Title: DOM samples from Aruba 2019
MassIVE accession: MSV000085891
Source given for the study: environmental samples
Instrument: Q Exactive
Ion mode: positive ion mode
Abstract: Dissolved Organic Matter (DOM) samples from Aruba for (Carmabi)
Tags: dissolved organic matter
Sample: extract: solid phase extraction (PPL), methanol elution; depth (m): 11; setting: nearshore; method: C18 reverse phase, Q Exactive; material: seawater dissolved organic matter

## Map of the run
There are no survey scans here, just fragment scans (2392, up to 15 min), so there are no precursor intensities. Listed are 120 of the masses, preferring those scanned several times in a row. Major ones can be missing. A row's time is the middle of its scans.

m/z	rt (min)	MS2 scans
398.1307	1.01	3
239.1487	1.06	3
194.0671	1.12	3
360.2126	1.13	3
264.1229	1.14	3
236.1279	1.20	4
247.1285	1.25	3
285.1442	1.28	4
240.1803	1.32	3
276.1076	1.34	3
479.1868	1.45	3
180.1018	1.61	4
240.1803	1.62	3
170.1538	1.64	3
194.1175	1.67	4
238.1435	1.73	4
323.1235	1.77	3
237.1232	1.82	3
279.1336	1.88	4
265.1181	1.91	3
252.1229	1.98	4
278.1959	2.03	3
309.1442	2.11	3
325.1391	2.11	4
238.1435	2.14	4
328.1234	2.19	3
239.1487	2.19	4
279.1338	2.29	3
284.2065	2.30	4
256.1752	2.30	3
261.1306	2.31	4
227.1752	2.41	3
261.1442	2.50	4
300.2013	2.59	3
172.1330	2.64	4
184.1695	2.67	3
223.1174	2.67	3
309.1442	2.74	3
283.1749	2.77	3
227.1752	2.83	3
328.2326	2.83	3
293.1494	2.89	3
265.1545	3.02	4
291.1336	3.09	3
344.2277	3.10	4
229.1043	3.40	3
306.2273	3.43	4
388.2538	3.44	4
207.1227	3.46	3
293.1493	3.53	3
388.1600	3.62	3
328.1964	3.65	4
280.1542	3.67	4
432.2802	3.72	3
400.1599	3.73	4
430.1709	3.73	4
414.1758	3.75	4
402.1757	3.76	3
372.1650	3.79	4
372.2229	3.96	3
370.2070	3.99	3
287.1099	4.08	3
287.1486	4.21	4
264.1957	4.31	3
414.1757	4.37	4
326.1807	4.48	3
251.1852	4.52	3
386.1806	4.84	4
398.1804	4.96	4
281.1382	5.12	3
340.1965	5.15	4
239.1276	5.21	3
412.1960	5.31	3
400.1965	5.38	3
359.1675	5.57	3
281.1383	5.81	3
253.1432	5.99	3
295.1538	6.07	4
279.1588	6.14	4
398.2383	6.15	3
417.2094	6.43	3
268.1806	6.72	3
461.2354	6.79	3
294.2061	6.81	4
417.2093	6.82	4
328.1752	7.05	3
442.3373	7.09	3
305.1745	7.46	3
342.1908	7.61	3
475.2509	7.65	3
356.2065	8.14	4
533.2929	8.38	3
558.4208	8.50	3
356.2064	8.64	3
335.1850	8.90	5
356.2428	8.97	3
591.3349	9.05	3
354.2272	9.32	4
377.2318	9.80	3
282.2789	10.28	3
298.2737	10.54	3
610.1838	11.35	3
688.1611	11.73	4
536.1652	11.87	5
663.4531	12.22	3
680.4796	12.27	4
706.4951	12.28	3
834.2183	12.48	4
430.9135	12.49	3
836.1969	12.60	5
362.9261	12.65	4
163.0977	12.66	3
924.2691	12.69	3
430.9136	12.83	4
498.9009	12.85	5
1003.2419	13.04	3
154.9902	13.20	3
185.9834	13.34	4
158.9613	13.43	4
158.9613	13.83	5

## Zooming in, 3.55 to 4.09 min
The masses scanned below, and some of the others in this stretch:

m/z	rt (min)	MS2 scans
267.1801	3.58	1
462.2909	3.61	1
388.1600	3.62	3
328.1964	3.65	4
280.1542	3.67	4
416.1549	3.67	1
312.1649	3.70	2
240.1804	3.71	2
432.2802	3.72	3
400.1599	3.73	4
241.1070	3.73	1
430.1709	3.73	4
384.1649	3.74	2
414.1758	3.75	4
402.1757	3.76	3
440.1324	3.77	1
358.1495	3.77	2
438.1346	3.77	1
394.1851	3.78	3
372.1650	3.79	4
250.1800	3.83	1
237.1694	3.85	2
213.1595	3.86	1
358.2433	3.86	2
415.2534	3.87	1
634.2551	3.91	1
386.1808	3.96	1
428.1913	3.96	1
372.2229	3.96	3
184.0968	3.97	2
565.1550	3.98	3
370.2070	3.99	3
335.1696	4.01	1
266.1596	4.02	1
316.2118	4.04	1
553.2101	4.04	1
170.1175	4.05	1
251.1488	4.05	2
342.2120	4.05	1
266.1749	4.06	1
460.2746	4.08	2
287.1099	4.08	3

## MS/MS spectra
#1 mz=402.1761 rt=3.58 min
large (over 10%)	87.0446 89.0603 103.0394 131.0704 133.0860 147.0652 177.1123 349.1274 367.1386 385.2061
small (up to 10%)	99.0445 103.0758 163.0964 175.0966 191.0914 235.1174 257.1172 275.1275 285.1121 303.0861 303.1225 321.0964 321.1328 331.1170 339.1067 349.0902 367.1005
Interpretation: Tentative composition C18H28NO9+. Estimated probability 0.60.
Fragment ions:
87.0446: C4H7O2+
89.0603: C4H9O2+
99.0445: C5H7O2+
103.0394: C4H7O3+
103.0758: C5H11O2+
131.0704: C6H11O3+
133.0860: C6H13O3+
147.0652: C6H11O4+
163.0964: C7H15O4+
175.0966: C8H15O4+
177.1123: C8H17O4+
191.0914: C8H15O5+
235.1174: C10H19O6+
257.1172: C16H17O3+
275.1275: C16H19O4+
285.1121: C17H17O4+
303.0861: C16H15O6+
303.1225: C17H19O5+
321.0964: C16H17O7+
321.1328: C17H21O6+
367.1386: C18H23O8+ (H2O + NH3 lost)

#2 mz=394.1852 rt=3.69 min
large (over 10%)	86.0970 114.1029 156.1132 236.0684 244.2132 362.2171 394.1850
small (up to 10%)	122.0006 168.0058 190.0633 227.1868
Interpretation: Small ions: 156.1132 C7H14N3O+, 114.1029 C5H12N3+, 86.0970 C5H12N+. No formula scored well. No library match.

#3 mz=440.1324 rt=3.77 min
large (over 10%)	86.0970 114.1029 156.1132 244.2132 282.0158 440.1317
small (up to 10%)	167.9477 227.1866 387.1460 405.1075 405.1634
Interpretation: Small ions: 156.1132 C7H14N3O+, 114.1029 C5H12N3+, 86.0970 C5H12N+. Commonly read as 86.0970 (leucine or isoleucine immonium), though other structures fit. No formula scored well. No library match.

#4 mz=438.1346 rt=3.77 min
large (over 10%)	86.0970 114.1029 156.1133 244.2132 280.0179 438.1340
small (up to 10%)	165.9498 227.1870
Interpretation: Small ions: 156.1133 C7H14N3O+, 114.1029 C5H12N3+, 86.0970 C5H12N+. Commonly read as 86.0970 (leucine or isoleucine immonium), though other structures fit. No formula scored well. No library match.

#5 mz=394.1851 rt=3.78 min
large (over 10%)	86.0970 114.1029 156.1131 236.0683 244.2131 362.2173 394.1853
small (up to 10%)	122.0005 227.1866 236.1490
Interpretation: Small ions: 156.1131 C7H14N3O+, 114.1029 C5H12N3+, 86.0970 C5H12N+. No formula scored well. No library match.

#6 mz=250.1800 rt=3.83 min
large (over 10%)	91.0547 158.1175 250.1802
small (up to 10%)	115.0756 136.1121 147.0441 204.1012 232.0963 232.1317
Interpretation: Ion C15H24NO2+, likely [M]+ of C15H24NO2; structure open. Estimated probability 0.72.
Fragment ions:
91.0547: C7H7+
115.0756: C6H11O2+
136.1121: C9H14N+
158.1175: C8H16NO2+ (C7H8 lost)
250.1802: C15H24NO2+ precursor
Chance of each structure for C15H24NO2 [M]+:
COC(=O)CCCC[N+](C)(C)Cc1ccccc1 (in silico), p=0.08
C[N+](C)(CCCCCC(=O)O)Cc1ccccc1 (in silico), p=0.03
benzyl-dimethyl-(3-propanoyloxypropyl)azanium, CCC(=O)OCCC[N+](C)(C)Cc1ccccc1, p=0.03
not listed, p=0.86

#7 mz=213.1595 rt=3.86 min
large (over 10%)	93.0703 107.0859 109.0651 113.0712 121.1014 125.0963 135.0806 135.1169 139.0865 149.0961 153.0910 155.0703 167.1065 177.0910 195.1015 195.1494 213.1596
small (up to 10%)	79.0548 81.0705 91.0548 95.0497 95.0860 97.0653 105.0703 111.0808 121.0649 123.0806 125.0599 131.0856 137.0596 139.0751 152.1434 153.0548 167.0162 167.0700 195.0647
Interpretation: Ion C11H21N2O2+, likely [M+H]+ of C11H20N2O2; structure open. Estimated probability 0.84.
Fragment ions:
79.0548: C6H7+
81.0705: C6H9+
91.0548: C7H7+
93.0703: C7H9+
95.0497: C6H7O+
95.0860: C7H11+
97.0653: C6H9O+
105.0703: C8H9+
107.0859: C8H11+
109.0651: C7H9O+
111.0808: C7H11O+
113.0712: C5H9N2O+
121.0649: C8H9O+
121.1014: C9H13+ (C2H8N2O2 lost)
123.0806: C8H11O+ (C3H10N2O lost)
125.0599: C7H9O2+ (C4H12N2 lost)
125.0963: C8H13O+ (C3H8N2O lost)
131.0856: C10H11+
135.0806: C9H11O+
135.1169: C10H15+ (CH6N2O2 lost)
139.0751: C8H11O2+ (C3H10N2 lost)
139.0865: C7H11N2O+ (C4H10O lost)
149.0961: C10H13O+
152.1434: C10H18N+ (CH3NO2 lost)
153.0910: C9H13O2+ (C2H8N2 lost)
167.1065: C10H15O2+ (CH6N2 lost)
195.1494: C11H19N2O+ (H2O lost)
213.1596: C11H21N2O2+ precursor
Chance of each structure for C11H20N2O2 [M+H]+:
4-methyl-5-(6-oxoheptyl)imidazolidin-2-one, CC(=O)CCCCCC1NC(=O)NC1C, p=0.18
not listed, p=0.82

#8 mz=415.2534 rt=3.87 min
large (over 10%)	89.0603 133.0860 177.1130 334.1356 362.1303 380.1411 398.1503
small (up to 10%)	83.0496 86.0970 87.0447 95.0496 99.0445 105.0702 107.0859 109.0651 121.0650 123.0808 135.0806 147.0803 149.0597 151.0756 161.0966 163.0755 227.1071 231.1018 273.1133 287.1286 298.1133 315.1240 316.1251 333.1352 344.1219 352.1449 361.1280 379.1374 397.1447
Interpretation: Likely Nonaethylene glycol, OCCOCCOCCOCCOCCOCCOCCOCCOCCO (C18H38O10, [M+H]+). Estimated probability 0.83.
Fragment ions:
83.0496: C5H7O+
87.0447: C4H7O2+
89.0603: C4H9O2+ (*CCOCCO)
95.0496: C6H7O+
99.0445: C5H7O2+
105.0702: C8H9+
107.0859: C8H11+
109.0651: C7H9O+
121.0650: C8H9O+
123.0808: C8H11O+
133.0860: C6H13O3+ (*CCOCCOCCO)
135.0806: C9H11O+
147.0803: C10H11O+
149.0597: C9H9O2+
151.0756: C9H11O2+
161.0966: C11H13O+
163.0755: C10H11O2+
177.1130: C8H17O4+ (*CCOCCOCCOCCO)
227.1071: C15H15O2+
Chance of each structure for C18H38O10 [M+H]+:
Nonaethylene glycol, OCCOCCOCCOCCOCCOCCOCCOCCOCCO, p=0.83
not listed, p=0.17

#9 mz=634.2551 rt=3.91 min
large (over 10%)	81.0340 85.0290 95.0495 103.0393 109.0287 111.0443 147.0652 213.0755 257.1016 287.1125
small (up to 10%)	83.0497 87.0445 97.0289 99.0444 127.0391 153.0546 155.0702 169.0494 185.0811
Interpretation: Formula candidates: C24H44NO18+, score 0.80. Assuming C24H44NO18+: assigned product ions: 287.1125 C13H19O7+, 257.1016 C12H17O6+, 213.0755 C10H13O5+, 185.0811 C9H13O4+, 169.0494 C8H9O4+, 155.0702 C8H11O3+, 153.0546 C8H9O3+, 147.0652 C6H11O4+, 127.0391 C6H7O3+, 111.0443 C6H7O2+, 109.0287 C6H5O2+, 103.0393 C4H7O3+, 99.0444 C5H7O2+, 97.0289 C5H5O2+, 95.0495 C6H7O+, 87.0445 C4H7O2+, 85.0290 C4H5O2+, 83.0497 C5H7O+, 81.0340 C5H5O+. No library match.

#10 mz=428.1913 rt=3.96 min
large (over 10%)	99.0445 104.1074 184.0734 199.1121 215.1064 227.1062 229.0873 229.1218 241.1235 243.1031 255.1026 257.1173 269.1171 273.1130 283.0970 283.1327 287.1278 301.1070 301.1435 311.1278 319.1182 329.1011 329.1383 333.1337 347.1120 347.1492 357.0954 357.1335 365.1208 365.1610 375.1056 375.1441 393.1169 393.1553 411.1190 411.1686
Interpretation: Losses from the precursor: H2O + NH3 to 393.1553. Small ions: 104.1074 C5H14NO+, 99.0445 C5H7O2+. Commonly read as 104.1074 (choline), though other structures fit. No formula scored well. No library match.

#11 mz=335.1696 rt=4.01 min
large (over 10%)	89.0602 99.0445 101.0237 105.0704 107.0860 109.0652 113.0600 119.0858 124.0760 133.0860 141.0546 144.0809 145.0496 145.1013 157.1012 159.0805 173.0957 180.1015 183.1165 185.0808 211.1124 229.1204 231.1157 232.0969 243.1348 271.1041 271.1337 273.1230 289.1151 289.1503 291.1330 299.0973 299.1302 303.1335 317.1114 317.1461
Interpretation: Tentative composition C15H27O8+. May be an in-source fragment. Estimated probability 0.72.
Fragment ions:
89.0602: C4H9O2+
99.0445: C5H7O2+
101.0237: C4H5O3+
105.0704: C8H9+
107.0860: C8H11+
109.0652: C7H9O+
113.0600: C6H9O2+
119.0858: C9H11+
133.0860: C6H13O3+
141.0546: C7H9O3+
145.0496: C6H9O4+
145.1013: C11H13+
157.1012: C12H13+
159.0805: C11H11O+
173.0957: C12H13O+
183.1165: C14H15+
185.0808: C9H13O4+

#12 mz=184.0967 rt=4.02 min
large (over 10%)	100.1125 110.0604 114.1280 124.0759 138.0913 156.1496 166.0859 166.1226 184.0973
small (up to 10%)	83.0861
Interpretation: The ion is C9H14NO3+. Estimated probability 1.00.
Fragment ions:
83.0861: C6H11+
100.1125: C6H14N+ (C3O3 lost)
110.0604: C6H8NO+ (C3H6O2 lost)
124.0759: C7H10NO+ (C2H4O2 lost)
138.0913: C8H12NO+ (CH2O2 lost)
166.0859: C9H12NO2+ (H2O lost)
184.0973: C9H14NO3+ precursor

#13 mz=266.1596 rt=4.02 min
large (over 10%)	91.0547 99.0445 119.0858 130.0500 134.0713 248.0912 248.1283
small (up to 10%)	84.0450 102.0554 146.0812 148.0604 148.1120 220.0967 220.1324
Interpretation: Tentative composition C11H24NO6+. Estimated probability 0.63.
Fragment ions:
84.0450: C4H6NO+
91.0547: C7H7+
99.0445: C5H7O2+
102.0554: C4H8NO2+
119.0858: C9H11+
130.0500: C5H8NO3+
146.0812: C6H12NO3+
148.0604: C5H10NO4+
148.1120: C10H14N+
Chance of each structure for C11H20O6 [M+NH4]+:
2-[2-[2-(2-hydroxyethoxy)ethoxy]ethoxy]ethyl prop-2-enoate, C=CC(=O)OCCOCCOCCOCCO, p=0.14
not listed, p=0.86

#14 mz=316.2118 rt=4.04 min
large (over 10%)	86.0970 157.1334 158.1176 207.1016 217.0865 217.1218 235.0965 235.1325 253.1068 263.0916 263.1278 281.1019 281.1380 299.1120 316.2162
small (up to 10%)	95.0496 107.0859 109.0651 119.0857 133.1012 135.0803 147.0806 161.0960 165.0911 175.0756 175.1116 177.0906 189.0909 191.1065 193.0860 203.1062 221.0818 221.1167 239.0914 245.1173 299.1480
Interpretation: Small ions: 158.1176 C8H16NO2+, 157.1334 C8H17N2O+, 109.0651 C7H9O+, 107.0859 C8H11+, 95.0496 C6H7O+, 86.0970 C5H12N+. Commonly read as 86.0970 (leucine or isoleucine immonium), though other structures fit. No formula scored well. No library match.

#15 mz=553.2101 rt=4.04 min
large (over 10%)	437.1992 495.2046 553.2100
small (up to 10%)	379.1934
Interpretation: Formula candidates: C21H38NaO15+, score 0.57; C27H37O10S+, score 0.09. If right, neutral C21H38O15, [M+Na]+. Assuming C21H38NaO15+: fragment formulas: 495.2046 C19H36NaO13+, 437.1992 C17H34NaO11+, 379.1934 C15H32NaO9+. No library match.

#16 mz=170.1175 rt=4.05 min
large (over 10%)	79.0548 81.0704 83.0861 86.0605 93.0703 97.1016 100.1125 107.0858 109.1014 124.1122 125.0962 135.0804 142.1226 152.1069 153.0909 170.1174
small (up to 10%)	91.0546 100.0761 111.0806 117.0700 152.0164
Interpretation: The ion is C9H16NO2+. Estimated probability 1.00.
Fragment ions:
79.0548: C6H7+ (C3H9NO2 lost)
81.0704: C6H9+ (C3H7NO2 lost)
83.0861: C6H11+ (C3H5NO2 lost)
86.0605: C4H8NO+ (C5H8O lost)
91.0546: C7H7+
93.0703: C7H9+ (C2H7NO2 lost)
97.1016: C7H13+ (C2H3NO2 lost)
100.0761: C5H10NO+ (C4H6O lost)
100.1125: C6H14N+ (C3H2O2 lost)
107.0858: C8H11+ (CH5NO2 lost)
109.1014: C8H13+ (CH3NO2 lost)
111.0806: C7H11O+ (C2H5NO lost)
117.0700: C9H9+ (2 H2O + NH3 lost)
124.1122: C8H14N+ (CH2O2 lost)
125.0962: C8H13O+ (CH3NO lost)
135.0804: C9H11O+ (H2O + NH3 lost)
142.1226: C8H16NO+ (CO lost)
152.1069: C9H14NO+ (H2O lost)
153.0909: C9H13O2+ (NH3 lost)
170.1174: C9H16NO2+ precursor
Chance of each structure for C9H17NO3 [M+H-H2O]+:
9-amino-9-oxononanoic acid, NC(=O)CCCCCCCC(=O)O, p=0.10
not listed, p=0.90

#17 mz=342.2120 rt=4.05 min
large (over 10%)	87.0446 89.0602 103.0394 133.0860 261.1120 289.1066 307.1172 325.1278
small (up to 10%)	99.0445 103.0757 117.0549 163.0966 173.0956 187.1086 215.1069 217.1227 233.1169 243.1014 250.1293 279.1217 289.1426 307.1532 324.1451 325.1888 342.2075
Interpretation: Ion C14H32NO8+, likely [M+NH4]+ of C14H28O8; structure open. Estimated probability 0.95.
Fragment ions:
87.0446: C4H7O2+
89.0602: C4H9O2+
99.0445: C5H7O2+
103.0394: C4H7O3+
103.0757: C5H11O2+
117.0549: C5H9O3+
133.0860: C6H13O3+
163.0966: C7H15O4+
173.0956: C12H13O+

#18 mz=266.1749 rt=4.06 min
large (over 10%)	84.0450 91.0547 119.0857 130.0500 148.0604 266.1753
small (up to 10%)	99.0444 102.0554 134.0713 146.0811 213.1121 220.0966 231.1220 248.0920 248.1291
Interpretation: The ion is C15H24NO3+. Estimated probability 0.99.
Fragment ions:
84.0450: C4H6NO+
91.0547: C7H7+
99.0444: C5H7O2+
102.0554: C4H8NO2+
119.0857: C9H11+
130.0500: C5H8NO3+
146.0811: C6H12NO3+
266.1753: C15H24NO3+ precursor

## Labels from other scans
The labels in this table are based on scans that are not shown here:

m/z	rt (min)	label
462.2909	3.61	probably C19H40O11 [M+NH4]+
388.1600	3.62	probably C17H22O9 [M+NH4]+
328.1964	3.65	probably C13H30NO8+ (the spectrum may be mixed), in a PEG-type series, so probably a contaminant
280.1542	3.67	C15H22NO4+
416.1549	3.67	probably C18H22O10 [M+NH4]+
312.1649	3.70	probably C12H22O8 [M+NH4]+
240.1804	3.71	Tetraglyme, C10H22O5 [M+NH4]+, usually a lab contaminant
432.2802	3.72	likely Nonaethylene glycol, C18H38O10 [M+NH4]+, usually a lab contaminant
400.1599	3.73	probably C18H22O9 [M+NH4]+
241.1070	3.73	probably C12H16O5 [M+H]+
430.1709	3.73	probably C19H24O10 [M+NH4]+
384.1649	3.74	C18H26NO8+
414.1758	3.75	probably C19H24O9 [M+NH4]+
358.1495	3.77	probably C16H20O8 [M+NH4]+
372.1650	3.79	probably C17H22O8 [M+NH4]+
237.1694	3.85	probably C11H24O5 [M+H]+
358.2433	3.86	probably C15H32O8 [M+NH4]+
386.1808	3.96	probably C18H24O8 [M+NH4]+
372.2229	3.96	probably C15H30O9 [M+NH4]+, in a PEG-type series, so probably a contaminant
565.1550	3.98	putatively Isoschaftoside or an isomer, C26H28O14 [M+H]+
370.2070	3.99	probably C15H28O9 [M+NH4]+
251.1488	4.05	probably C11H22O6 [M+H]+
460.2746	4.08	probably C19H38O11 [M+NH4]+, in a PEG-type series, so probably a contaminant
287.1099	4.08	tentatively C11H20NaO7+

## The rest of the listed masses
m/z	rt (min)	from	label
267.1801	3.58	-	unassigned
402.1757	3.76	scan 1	tentatively C18H28NO9+
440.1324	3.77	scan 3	unassigned
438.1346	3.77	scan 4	unassigned
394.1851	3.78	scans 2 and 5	unassigned
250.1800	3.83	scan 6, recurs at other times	probably C15H24NO2 [M]+ (perhaps background, or a peak's tail)
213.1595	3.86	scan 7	probably C11H20N2O2 [M+H]+
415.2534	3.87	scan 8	likely Nonaethylene glycol, C18H38O10 [M+H]+, usually a lab contaminant
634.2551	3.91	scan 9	unassigned
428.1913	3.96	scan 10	unassigned
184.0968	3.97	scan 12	C9H14NO3+
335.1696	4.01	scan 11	tentatively C15H27O8+
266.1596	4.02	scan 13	tentatively C11H24NO6+
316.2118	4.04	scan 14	unassigned
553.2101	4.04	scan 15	unassigned
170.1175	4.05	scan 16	C9H16NO2+
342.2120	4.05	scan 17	probably C14H28O8 [M+NH4]+
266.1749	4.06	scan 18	C15H24NO3+